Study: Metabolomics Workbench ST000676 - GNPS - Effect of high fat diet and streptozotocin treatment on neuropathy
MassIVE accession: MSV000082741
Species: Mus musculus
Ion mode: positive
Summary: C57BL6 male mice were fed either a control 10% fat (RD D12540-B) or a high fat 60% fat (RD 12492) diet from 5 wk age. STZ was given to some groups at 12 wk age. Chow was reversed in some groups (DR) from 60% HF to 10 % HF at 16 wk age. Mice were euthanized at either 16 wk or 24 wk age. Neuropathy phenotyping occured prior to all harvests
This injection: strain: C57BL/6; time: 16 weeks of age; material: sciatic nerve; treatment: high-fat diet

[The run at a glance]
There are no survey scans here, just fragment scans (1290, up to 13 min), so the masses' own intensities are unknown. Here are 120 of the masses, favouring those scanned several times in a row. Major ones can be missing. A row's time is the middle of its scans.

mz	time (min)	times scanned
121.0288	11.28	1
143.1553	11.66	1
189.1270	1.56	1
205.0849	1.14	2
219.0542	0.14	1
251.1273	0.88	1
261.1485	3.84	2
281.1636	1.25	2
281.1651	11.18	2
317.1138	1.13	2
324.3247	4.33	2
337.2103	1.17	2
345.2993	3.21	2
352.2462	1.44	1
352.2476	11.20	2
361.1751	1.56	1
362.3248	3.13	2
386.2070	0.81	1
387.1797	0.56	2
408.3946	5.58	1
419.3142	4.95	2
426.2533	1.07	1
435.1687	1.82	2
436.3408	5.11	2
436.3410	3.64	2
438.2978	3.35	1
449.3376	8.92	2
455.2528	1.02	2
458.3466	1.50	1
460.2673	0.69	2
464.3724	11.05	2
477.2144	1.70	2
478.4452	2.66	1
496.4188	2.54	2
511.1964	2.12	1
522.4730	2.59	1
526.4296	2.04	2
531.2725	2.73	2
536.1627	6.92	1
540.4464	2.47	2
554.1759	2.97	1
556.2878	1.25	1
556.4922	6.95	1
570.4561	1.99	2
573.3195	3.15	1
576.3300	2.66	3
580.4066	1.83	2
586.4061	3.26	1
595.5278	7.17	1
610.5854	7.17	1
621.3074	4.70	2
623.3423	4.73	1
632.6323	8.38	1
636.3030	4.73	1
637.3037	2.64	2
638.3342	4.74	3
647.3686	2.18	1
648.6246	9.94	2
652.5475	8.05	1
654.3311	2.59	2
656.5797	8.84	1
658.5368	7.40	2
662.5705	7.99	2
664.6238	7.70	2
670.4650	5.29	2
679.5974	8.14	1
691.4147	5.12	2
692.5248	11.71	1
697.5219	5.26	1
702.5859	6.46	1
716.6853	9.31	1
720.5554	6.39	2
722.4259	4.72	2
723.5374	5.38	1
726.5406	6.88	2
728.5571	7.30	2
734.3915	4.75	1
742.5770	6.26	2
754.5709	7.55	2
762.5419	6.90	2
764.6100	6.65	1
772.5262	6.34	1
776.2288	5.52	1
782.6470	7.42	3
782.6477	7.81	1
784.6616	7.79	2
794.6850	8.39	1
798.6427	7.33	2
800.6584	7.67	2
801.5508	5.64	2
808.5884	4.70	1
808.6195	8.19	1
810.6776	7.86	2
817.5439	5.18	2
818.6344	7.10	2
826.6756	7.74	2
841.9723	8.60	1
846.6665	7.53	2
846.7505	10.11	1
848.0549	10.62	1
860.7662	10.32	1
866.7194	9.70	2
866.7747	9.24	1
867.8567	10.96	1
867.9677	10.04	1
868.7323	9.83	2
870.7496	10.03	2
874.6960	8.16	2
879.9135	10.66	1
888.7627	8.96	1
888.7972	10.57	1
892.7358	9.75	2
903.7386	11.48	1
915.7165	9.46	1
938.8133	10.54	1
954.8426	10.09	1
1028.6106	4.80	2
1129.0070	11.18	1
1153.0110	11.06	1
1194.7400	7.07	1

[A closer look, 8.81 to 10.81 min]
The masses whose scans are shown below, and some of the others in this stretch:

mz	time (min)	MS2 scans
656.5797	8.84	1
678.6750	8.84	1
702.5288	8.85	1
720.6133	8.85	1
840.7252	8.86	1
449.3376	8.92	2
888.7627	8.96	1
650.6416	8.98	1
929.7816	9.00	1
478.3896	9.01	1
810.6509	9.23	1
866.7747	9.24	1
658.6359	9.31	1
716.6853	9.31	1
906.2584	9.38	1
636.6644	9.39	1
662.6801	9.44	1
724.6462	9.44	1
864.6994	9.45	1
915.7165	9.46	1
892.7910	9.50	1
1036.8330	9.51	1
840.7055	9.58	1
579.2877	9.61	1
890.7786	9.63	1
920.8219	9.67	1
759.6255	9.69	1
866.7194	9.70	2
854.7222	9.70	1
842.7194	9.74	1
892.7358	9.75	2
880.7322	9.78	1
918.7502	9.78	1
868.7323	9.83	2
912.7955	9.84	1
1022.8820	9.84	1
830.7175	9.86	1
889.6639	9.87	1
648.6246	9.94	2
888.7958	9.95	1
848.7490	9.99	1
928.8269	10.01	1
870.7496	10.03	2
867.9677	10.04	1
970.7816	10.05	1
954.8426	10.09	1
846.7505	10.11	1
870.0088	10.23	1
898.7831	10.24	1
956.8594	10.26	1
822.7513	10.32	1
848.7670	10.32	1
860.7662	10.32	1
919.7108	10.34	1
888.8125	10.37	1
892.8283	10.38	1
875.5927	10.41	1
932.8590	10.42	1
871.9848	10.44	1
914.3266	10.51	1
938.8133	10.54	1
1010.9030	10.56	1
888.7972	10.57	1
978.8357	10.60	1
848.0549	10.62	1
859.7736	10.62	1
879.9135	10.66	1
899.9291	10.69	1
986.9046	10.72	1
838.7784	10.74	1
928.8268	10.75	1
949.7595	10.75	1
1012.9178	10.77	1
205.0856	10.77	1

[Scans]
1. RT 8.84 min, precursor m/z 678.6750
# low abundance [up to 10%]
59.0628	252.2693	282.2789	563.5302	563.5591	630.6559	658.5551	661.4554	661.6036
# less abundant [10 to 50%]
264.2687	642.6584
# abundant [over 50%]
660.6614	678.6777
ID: Tentatively the lipid Cer 44:1;O2 (C44H87NO3, [M+H]+).
Peaks: 252.2693 C17H34N+ | 264.2687 C18H34N+ | 282.2789 C18H36NO+ | 630.6559 C43H84NO+ (CH4O2 lost) | 642.6584 C44H84NO+ (2 H2O lost) | 660.6614 C44H86NO2+ (H2O lost) | 678.6777 C44H88NO3+ precursor

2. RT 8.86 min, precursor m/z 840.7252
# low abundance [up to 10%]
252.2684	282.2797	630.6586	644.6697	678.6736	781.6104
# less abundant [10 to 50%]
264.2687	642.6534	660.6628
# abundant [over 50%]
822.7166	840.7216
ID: Precursor loses H2O to 822.7166, C6H12O6 to 660.6628. Formula: undetermined. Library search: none.

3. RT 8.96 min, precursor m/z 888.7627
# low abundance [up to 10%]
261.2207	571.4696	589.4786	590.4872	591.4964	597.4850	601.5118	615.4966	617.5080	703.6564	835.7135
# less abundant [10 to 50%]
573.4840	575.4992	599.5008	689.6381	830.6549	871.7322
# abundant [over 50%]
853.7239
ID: C55H102NO7+; most likely C55H98O7 as [M+NH4]+. No structure assigned. Likely class: Glycerolipids.
Peaks: 571.4696 C37H63O4+ | 573.4840 C37H65O4+ | 591.4964 C37H67O5+ | 599.5008 C39H67O4+ | 835.7135 C55H95O5+ (2 H2O + NH3 lost) | 853.7239 C55H97O6+ (H2O + NH3 lost)

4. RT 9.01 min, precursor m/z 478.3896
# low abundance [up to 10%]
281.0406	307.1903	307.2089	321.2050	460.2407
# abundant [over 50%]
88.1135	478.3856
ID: Ion formula probably C29H52NO4+. A better scan would help confirm this.

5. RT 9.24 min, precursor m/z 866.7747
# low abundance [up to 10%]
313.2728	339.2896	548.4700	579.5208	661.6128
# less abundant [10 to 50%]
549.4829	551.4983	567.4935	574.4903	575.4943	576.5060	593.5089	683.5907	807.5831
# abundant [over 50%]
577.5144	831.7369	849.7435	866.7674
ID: Ion formula probably C53H104NO7+. A better scan would help confirm this.

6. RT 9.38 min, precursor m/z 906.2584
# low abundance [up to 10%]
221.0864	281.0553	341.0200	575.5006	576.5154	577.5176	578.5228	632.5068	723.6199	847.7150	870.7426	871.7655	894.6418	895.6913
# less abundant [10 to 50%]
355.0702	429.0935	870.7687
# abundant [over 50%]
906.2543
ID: Likely siloxane background ion. A better scan would help confirm this.

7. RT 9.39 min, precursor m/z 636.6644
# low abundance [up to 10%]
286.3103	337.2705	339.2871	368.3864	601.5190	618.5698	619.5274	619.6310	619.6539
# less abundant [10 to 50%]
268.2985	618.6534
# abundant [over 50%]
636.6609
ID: Tentatively N-[(2S,3R)-3-hydroxyoctadecan-2-yl]tetracosanamide, CCCCCCCCCCCCCCCCCCCCCCCC(=O)NC(C)C(O)CCCCCCCCCCCCCCC or a related isomer (C42H85NO2, [M+H]+).
Peaks: 268.2985 C18H38N+ | 286.3103 C18H40NO+ | 368.3864 C24H50NO+ | 618.6534 C42H84NO+ (H2O lost) | 636.6609 C42H86NO2+ precursor

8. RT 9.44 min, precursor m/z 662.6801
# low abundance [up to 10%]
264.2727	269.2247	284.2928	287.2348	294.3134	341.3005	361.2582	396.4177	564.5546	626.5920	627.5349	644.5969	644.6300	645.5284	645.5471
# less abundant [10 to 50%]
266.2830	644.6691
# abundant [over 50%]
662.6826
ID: Ion formula probably C44H88NO2+.
Peaks: 266.2830 C18H36N+ | 284.2928 C18H38NO+ | 396.4177 C26H54NO+ | 644.6691 C44H86NO+ (H2O lost) | 662.6826 C44H88NO2+ precursor

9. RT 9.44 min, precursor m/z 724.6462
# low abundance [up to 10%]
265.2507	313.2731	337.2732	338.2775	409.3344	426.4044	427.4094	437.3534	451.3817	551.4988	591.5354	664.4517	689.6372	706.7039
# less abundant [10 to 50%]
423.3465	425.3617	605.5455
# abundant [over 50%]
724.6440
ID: The ion is C44H86NO6+. Likely class: Glycerolipids. A better scan would help confirm this.
Peaks: 423.3465 C26H47O4+ | 425.3617 C26H49O4+ | 591.5354 C38H71O4+ (C6H15NO2 lost) | 724.6440 C44H86NO6+ precursor

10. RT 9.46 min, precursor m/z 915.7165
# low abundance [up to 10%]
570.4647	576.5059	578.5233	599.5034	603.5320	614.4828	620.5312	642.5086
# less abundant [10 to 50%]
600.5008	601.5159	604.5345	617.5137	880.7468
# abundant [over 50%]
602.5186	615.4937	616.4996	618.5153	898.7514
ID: Ion formula probably C59H96NO6+. The selected precursor is its M+1 isotope peak.

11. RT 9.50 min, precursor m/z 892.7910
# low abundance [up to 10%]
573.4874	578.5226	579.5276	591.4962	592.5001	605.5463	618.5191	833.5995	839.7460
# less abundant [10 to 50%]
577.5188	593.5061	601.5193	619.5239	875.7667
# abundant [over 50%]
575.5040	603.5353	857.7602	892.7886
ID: Precursor loses NH3 to 875.7667, H2O + NH3 to 857.7602. Formula: undetermined. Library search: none.

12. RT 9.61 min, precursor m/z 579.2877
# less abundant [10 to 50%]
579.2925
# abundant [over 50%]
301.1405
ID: Ion formula probably C32H44NaO8+. A better scan would help confirm this.
Peaks: 301.1405 C16H22NaO4+ | 579.2925 C32H44NaO8+ precursor

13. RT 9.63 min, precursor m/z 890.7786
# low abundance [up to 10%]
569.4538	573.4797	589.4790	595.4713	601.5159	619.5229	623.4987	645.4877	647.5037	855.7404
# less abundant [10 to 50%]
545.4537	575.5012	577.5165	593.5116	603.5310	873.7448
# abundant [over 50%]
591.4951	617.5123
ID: Ion formula probably C55H104NO7+.
Peaks: 545.4537 C35H61O4+ | 575.5012 C37H67O4+ | 577.5165 C37H69O4+ | 589.4790 C37H65O5+ | 591.4951 C37H67O5+ | 593.5116 C37H69O5+ | 603.5310 C39H71O4+ | 617.5123 C39H69O5+ | 855.7404 C55H99O6+ (H2O + NH3 lost)

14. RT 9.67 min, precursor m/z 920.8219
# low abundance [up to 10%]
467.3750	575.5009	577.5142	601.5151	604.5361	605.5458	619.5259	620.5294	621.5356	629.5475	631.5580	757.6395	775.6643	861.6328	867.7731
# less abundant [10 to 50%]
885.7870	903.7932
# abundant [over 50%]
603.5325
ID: Ion formula probably C57H110NO7+.
Peaks: 575.5009 C37H67O4+ | 603.5325 C39H71O4+ | 885.7870 C57H105O6+ (H2O + NH3 lost)

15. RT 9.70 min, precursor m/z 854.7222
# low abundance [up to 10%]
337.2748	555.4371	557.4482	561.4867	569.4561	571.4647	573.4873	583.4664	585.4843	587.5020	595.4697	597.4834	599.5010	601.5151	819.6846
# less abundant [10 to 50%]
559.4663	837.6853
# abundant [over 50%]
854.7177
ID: The ion is C54H96NO6+.

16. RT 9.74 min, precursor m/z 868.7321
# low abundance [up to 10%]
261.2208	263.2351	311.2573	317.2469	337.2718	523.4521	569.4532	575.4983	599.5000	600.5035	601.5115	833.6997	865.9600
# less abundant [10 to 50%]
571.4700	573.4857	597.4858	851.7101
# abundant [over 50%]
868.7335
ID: Lipid: TG 52:6 (C55H94O6, [M+NH4]+).
Peaks: 261.2208 C18H29O+ | 337.2718 C21H37O3+ | 523.4521 C36H59O2+ | 569.4532 C37H61O4+ | 571.4700 C37H63O4+ | 573.4857 C37H65O4+ | 597.4858 C39H65O4+ | 599.5000 C39H67O4+ | 833.6997 C55H93O5+ (H2O + NH3 lost) | 851.7101 C55H95O6+ (NH3 lost) | 868.7335 C55H98NO6+ precursor

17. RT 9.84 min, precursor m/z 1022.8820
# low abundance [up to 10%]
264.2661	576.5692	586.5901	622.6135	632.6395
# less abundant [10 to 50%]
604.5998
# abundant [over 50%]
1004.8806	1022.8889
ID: Ion formula probably C62H118NO9+. The selected precursor is its M+2 isotope peak.

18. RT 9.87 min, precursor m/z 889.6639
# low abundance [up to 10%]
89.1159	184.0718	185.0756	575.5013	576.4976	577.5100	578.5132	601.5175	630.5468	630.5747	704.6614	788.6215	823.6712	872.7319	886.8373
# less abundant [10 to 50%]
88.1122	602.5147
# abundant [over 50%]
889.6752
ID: Comes out with scan 16, and the two masses fit one molecule, C55H94O6, as [M+NH4]+ there and [M+K]+ here. The ion is then C55H94KO6+.

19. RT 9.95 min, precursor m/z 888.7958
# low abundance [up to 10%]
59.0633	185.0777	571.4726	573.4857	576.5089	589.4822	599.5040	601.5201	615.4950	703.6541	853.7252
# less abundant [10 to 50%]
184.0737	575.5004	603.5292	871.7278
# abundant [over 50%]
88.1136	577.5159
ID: The ion is C56H106NO6+. A better scan would help confirm this.
Peaks: 573.4857 C37H65O4+ | 575.5004 C37H67O4+ | 577.5159 C37H69O4+ | 589.4822 C37H65O5+ | 601.5201 C39H69O4+

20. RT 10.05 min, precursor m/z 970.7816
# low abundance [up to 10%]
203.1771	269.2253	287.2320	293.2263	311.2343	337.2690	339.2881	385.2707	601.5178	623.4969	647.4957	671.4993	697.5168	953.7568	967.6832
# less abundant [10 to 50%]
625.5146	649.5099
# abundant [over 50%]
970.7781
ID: The ion is C63H104NO6+. Likely class: Glycerolipids.
Peaks: 293.2263 C22H29+ | 339.2881 C21H39O3+ | 625.5146 C41H69O4+ | 649.5099 C42H67NO4+• | 671.4993 C45H67O4+ | 697.5168 C47H69O4+ | 953.7568 C63H101O6+ (NH3 lost) | 970.7781 C63H104NO6+ precursor

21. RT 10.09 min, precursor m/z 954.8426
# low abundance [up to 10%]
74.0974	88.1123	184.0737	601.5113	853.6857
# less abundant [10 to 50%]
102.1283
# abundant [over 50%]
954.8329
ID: Small ions: 102.1283 C6H16N+, 88.1123 C5H14N+, 74.0974 C4H12N+. Formula: undetermined. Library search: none.

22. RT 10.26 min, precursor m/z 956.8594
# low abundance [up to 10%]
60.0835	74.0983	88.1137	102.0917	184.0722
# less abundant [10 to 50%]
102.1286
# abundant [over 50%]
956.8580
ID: Ion formula probably C61H114NO6+.

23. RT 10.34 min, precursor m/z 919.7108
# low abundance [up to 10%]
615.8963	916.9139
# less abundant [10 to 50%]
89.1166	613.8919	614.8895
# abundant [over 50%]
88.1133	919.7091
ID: Ion formula probably C57H100KO6+. Another ion of the same compound would help confirm this.

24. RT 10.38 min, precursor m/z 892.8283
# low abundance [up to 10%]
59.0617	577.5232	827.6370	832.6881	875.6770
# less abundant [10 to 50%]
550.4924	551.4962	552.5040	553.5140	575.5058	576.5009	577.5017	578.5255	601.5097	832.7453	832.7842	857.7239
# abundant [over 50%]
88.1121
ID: Ion formula probably C56H110NO6+. A better scan would help confirm this.

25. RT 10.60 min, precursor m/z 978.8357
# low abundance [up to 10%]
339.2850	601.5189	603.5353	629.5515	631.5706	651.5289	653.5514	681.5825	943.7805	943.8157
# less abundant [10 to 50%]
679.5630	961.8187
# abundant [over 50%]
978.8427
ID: Ion formula probably C63H110NO6+.

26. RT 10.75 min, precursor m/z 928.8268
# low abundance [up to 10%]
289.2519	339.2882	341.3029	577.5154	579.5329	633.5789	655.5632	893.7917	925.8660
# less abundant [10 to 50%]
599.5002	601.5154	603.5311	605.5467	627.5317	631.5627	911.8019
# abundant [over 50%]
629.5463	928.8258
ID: Lipid: TG 56:4 (C59H106O6, [M+NH4]+).
Peaks: 289.2519 C20H33O+ | 339.2882 C21H39O3+ | 577.5154 C37H69O4+ | 579.5329 C37H71O4+ | 599.5002 C39H67O4+ | 601.5154 C39H69O4+ | 603.5311 C39H71O4+ | 605.5467 C39H73O4+ | 627.5317 C41H71O4+ | 629.5463 C41H73O4+ | 631.5627 C41H75O4+ | 633.5789 C41H77O4+ | 655.5632 C43H75O4+ | 893.7917 C59H105O5+ (H2O + NH3 lost) | 911.8019 C59H107O6+ (NH3 lost) | 928.8258 C59H110NO6+ precursor

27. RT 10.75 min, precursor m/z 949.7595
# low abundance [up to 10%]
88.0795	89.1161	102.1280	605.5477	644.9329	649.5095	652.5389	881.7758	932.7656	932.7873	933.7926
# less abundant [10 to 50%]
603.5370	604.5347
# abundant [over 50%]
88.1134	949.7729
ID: Appears at about the same time as scan 26, and together they fit one molecule, C59H106O6, as [M+NH4]+ there and [M+K]+ here. So this ion is probably C59H106KO6+.

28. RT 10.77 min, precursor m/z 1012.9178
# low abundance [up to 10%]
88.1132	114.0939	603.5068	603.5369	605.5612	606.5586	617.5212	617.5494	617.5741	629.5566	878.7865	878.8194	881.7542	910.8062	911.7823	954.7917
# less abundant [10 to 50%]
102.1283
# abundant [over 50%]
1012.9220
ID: The ion is C65H122NO6+. Likely class: Glycerolipids. A better scan would help confirm this.
Peaks: 603.5369 C39H71O4+ | 617.5494 C40H73O4+ | 878.8194 C55H108NO6+ (C10H14 lost) | 1012.9220 C65H122NO6+ precursor

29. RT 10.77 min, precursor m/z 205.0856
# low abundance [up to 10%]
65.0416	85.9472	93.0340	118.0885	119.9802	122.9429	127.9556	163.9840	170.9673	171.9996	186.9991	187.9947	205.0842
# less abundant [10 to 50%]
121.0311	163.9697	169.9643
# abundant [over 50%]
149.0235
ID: Likely Monobutyl phthalate, CCCCOC(=O)c1ccccc1C(=O)O or a close isomer (C12H14O4, [M+H-H2O]+).
Peaks: 149.0235 C8H5O3+ (C4H8 lost) | 205.0842 C12H13O3+ precursor
Structure candidates for C12H14O4 [M+H-H2O]+, most likely first: Monobutyl phthalate, CCCCOC(=O)c1ccccc1C(=O)O: 0.39 | something else: 0.61

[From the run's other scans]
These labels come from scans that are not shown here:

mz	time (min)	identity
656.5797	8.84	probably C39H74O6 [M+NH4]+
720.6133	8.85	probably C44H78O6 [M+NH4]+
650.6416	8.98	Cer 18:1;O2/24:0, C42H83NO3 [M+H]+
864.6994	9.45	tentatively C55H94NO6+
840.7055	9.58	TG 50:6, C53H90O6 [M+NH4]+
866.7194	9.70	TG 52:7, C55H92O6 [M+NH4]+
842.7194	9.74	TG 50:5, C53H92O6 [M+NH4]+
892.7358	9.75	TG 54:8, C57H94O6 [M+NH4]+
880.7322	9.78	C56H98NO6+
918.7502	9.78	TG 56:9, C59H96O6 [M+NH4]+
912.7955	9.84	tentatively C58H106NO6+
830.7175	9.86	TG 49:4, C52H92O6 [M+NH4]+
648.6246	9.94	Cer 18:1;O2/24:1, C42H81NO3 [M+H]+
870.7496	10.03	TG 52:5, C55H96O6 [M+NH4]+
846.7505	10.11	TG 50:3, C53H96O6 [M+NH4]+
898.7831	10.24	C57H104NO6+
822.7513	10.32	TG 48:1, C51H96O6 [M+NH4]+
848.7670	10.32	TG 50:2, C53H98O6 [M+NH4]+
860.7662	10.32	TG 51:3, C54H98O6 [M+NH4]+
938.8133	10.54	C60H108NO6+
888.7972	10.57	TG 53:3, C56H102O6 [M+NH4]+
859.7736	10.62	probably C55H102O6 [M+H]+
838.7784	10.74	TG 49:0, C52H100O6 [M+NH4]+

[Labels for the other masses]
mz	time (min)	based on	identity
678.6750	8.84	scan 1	tentatively Cer 44:1;O2, C44H87NO3 [M+H]+
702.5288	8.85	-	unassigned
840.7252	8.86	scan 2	unassigned
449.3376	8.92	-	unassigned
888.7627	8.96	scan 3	probably C55H98O7 [M+NH4]+
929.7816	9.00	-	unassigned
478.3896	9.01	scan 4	tentatively C29H52NO4+
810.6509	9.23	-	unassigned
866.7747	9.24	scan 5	tentatively C53H104NO7+
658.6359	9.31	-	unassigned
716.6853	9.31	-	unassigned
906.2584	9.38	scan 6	probably a siloxane background ion
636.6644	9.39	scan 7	tentatively N-[(2S,3R)-3-hydroxyoctadecan-2-yl]tetracosanamide or an isomer, C42H85NO2 [M+H]+
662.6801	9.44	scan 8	tentatively C44H88NO2+
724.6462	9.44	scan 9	probably C44H86NO6+
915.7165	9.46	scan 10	perhaps an isotope peak of C59H96NO6+
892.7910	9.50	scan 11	unassigned
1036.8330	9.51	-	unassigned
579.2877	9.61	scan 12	tentatively C32H44NaO8+
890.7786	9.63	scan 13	tentatively C55H104NO7+
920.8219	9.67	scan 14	tentatively C57H110NO7+
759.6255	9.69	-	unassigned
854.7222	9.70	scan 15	probably C54H96NO6+
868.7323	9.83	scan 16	TG 52:6, C55H94O6 [M+NH4]+
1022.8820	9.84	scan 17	perhaps an isotope peak of C62H118NO9+
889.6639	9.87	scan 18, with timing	probably [M+K]+ of the molecule that gives 868.7323 (TG 52:6)
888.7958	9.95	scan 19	probably C56H106NO6+
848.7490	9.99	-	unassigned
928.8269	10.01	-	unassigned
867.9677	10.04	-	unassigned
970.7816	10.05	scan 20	C63H104NO6+
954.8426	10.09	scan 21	unassigned
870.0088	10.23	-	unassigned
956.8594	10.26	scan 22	tentatively C61H114NO6+
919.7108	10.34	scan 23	tentatively C57H100KO6+
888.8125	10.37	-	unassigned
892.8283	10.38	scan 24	tentatively C56H110NO6+
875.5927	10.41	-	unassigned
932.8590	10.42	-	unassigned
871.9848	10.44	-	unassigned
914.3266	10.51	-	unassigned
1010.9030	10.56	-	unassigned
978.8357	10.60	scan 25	perhaps an isotope peak of C63H110NO6+
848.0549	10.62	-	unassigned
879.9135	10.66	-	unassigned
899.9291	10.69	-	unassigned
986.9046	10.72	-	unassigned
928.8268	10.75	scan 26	TG 56:4, C59H106O6 [M+NH4]+
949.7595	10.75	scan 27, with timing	probably [M+K]+ of the molecule that gives 928.8268 (TG 56:4)
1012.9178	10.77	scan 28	probably C65H122NO6+
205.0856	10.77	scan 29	likely Monobutyl phthalate or an isomer, C12H14O4 [M+H-H2O]+, usually a lab contaminant

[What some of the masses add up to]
- At 9.83 min, 2 masses probably come from one molecule, TG 52:6 (C55H94O6): 868.7323 [M+NH4]+ and 889.6639 [M+K]+.
- At 10.75 min, 2 masses probably come from one molecule, TG 56:4 (C59H106O6): 928.8268 [M+NH4]+ and 949.7595 [M+K]+.